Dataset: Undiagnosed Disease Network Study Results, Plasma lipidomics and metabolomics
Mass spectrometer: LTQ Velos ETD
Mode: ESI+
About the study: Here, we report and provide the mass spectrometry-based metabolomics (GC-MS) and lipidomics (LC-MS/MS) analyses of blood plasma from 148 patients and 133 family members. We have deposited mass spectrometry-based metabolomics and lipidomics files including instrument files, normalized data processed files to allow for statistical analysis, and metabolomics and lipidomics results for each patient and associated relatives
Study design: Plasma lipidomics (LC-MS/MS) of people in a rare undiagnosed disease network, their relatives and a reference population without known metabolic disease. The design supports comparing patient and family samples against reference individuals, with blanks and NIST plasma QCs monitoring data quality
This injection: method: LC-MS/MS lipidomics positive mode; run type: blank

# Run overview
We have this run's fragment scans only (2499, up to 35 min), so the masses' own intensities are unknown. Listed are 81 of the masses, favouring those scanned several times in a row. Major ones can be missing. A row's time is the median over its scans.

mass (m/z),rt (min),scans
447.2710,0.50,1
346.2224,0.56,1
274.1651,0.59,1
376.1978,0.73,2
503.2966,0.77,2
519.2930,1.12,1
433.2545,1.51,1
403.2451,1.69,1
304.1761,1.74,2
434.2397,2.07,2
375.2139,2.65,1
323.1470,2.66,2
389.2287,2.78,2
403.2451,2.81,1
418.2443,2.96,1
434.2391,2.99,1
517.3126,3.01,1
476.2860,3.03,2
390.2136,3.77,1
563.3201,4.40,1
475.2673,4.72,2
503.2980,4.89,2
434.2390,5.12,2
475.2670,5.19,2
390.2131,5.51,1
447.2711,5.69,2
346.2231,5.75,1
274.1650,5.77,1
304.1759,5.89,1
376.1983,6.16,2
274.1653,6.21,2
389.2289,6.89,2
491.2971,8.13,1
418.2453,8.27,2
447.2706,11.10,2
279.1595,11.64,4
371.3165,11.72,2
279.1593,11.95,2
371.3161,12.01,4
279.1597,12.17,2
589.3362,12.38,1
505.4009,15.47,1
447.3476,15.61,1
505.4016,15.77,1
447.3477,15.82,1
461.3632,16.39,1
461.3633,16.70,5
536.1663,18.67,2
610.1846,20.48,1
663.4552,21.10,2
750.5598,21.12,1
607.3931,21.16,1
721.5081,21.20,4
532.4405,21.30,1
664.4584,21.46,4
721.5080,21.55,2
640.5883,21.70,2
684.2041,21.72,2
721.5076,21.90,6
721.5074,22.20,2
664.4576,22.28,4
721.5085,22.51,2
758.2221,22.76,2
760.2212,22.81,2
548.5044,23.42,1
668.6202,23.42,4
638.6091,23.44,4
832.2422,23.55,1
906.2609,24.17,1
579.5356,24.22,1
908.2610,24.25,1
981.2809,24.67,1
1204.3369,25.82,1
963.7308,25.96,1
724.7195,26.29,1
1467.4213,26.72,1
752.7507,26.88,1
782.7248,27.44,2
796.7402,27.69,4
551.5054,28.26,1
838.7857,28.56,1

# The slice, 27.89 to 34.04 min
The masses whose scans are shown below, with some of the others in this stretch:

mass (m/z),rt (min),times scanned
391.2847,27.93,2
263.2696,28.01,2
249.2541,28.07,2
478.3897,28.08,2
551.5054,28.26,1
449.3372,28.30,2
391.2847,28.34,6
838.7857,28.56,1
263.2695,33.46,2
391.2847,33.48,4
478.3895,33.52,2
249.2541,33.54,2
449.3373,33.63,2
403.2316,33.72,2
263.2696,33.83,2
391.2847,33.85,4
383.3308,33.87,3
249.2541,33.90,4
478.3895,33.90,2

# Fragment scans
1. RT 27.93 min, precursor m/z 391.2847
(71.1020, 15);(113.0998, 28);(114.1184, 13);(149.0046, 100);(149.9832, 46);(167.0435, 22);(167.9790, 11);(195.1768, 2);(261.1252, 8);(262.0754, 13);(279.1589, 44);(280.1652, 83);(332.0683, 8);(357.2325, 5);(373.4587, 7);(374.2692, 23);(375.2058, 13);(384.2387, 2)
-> Best ion formula, uncertain: C24H39O4+. Much of the strong signal is not assigned to this ion.

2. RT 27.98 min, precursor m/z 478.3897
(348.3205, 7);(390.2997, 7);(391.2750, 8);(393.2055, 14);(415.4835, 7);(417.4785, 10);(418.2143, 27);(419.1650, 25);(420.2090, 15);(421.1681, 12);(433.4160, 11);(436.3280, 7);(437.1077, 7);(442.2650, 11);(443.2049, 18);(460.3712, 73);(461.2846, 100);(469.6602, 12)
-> Best ion formula, uncertain: C29H52NO4+.

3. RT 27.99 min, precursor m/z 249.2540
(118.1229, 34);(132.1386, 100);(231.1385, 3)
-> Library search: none. No confident formula. Low-mass fragments fit 132.1386 C7H18NO+, 118.1229 C6H16NO+.

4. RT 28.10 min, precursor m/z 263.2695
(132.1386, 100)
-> Best ion formula, uncertain: C14H35N2O2+.
Fragment ions: m/z 132.1386 C7H18NO+

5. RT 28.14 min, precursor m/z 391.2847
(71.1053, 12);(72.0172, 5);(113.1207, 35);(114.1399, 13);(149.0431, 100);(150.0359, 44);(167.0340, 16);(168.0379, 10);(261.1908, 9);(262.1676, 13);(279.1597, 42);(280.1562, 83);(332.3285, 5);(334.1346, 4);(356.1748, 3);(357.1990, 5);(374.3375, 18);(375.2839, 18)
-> Best ion formula, uncertain: C24H39O4+. Much of the strong signal is not assigned to this ion.

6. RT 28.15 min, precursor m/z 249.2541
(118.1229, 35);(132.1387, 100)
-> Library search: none. No confident formula. Low-mass fragments fit 132.1387 C7H18NO+, 118.1229 C6H16NO+.

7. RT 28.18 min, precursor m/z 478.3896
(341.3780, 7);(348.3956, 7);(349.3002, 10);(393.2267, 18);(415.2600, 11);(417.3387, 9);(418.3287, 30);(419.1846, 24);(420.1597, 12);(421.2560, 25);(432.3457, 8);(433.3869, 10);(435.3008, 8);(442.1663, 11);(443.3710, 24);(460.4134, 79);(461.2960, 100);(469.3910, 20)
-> Best ion formula, uncertain: C29H52NO4+. Much of the strong signal is not assigned to this ion.

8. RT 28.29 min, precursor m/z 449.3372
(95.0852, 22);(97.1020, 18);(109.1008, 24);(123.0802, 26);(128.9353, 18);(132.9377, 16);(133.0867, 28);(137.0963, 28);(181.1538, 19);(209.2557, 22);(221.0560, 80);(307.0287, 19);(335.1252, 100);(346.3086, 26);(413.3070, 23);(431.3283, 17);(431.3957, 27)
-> Best ion formula, uncertain: C26H45N2O4+. This scan alone may not settle the call.

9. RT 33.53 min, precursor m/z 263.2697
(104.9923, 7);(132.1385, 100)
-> Best ion formula, uncertain: C14H35N2O2+.
Fragment ions: m/z 132.1385 C7H18NO+

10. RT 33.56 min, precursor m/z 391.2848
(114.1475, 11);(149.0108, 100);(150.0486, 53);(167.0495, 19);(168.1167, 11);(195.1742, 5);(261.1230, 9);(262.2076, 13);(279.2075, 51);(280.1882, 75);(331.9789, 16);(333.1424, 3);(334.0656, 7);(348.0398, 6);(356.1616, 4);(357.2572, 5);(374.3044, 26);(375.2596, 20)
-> Best ion formula, uncertain: C24H39O4+. Much of the strong signal is not assigned to this ion.

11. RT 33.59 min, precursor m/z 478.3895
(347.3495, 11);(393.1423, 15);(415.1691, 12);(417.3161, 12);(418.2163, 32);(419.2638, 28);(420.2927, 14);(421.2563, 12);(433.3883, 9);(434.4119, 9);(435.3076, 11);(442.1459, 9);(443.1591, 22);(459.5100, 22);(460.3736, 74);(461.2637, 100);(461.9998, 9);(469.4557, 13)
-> Best ion formula, uncertain: C29H52NO4+.

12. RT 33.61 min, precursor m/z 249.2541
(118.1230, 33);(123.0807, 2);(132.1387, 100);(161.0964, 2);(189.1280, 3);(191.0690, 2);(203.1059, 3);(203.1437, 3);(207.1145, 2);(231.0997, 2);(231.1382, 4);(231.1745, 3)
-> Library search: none. No confident formula. Low-mass fragments fit 132.1387 C7H18NO+, 118.1230 C6H16NO+.

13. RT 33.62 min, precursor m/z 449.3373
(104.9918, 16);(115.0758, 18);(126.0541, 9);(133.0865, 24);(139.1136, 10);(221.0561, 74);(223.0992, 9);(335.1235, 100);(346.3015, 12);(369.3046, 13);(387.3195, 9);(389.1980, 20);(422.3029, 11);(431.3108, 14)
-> Best ion formula, uncertain: C26H45N2O4+. This scan alone may not settle the call.

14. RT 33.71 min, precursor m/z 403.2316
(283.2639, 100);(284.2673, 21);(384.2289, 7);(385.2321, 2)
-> Best ion formula, uncertain: C20H35O8+. This scan alone may not settle the call.

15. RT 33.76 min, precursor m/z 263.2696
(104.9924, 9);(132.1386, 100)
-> Best ion formula, uncertain: C14H35N2O2+.
Fragment ions: m/z 132.1386 C7H18NO+

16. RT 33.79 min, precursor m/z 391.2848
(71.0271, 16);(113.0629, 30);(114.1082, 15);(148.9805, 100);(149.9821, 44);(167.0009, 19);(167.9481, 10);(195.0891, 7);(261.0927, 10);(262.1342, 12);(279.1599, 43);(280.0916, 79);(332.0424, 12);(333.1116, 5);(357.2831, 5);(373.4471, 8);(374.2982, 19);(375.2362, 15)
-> C24H39O4+; most likely C24H38O4 as [M+H]+. No structure assigned. Much of the strong signal is not assigned to this ion.

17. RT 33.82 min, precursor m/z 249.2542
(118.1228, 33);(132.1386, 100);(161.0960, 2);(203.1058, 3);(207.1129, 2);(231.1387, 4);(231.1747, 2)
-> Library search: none. No confident formula. Low-mass fragments fit 132.1386 C7H18NO+, 118.1228 C6H16NO+.

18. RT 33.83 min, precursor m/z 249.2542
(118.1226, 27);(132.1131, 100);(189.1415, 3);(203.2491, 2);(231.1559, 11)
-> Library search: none. No confident formula. Low-mass fragments fit 118.1226 C6H16NO+.

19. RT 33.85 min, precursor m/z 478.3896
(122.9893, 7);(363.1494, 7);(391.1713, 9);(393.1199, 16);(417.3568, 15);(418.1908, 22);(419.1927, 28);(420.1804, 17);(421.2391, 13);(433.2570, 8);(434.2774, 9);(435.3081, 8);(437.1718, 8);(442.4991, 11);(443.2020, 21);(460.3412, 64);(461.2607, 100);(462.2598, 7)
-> Best ion formula, uncertain: C29H52NO4+. This scan alone may not settle the call. Much of the strong signal is not assigned to this ion.

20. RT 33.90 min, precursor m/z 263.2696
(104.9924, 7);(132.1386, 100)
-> Best ion formula, uncertain: C14H35N2O2+.
Fragment ions: m/z 132.1386 C7H18NO+

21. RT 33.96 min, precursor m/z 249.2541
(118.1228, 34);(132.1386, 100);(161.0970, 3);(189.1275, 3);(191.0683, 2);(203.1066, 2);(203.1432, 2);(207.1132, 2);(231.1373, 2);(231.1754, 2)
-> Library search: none. No confident formula. Low-mass fragments fit 132.1386 C7H18NO+, 118.1228 C6H16NO+.

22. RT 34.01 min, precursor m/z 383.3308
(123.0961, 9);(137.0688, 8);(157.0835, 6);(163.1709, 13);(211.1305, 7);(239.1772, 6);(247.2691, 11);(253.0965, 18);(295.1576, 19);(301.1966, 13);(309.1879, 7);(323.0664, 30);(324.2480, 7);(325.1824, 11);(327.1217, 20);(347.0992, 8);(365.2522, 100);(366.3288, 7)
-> Best ion formula, uncertain: C27H43O+. This scan alone may not settle the call.

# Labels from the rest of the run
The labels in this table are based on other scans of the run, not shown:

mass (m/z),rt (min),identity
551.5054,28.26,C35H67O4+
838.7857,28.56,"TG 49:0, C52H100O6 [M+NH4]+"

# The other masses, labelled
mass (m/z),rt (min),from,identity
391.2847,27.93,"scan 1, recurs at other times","tentatively C24H39O4+ (the spectrum may be mixed) (perhaps background, or a peak's tail)"
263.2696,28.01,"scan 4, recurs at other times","tentatively C14H35N2O2+ (perhaps background, or a peak's tail)"
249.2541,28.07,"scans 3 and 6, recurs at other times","unassigned (perhaps background, or a peak's tail)"
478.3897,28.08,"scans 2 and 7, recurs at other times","tentatively C29H52NO4+ (perhaps background, or a peak's tail)"
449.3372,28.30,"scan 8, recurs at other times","tentatively C26H45N2O4+ (perhaps background, or a peak's tail)"
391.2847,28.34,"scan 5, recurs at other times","tentatively C24H39O4+ (the spectrum may be mixed) (perhaps background, or a peak's tail)"
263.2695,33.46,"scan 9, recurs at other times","tentatively C14H35N2O2+ (perhaps background, or a peak's tail)"
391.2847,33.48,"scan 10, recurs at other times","tentatively C24H39O4+ (the spectrum may be mixed) (perhaps background, or a peak's tail)"
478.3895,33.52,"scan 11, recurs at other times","tentatively C29H52NO4+ (perhaps background, or a peak's tail)"
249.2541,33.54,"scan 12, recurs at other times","unassigned (perhaps background, or a peak's tail)"
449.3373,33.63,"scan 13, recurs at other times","tentatively C26H45N2O4+ (perhaps background, or a peak's tail)"
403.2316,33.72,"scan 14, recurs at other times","tentatively C20H35O8+ (perhaps background, or a peak's tail)"
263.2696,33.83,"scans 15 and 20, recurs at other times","tentatively C14H35N2O2+ (perhaps background, or a peak's tail)"
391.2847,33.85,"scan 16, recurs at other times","probably C24H38O4 [M+H]+ (the spectrum may be mixed) (perhaps background, or a peak's tail)"
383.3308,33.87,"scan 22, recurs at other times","tentatively C27H43O+ (perhaps background, or a peak's tail)"
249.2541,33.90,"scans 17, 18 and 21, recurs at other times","unassigned (perhaps background, or a peak's tail)"
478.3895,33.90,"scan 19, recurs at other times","tentatively C29H52NO4+ (the spectrum may be mixed) (perhaps background, or a peak's tail)"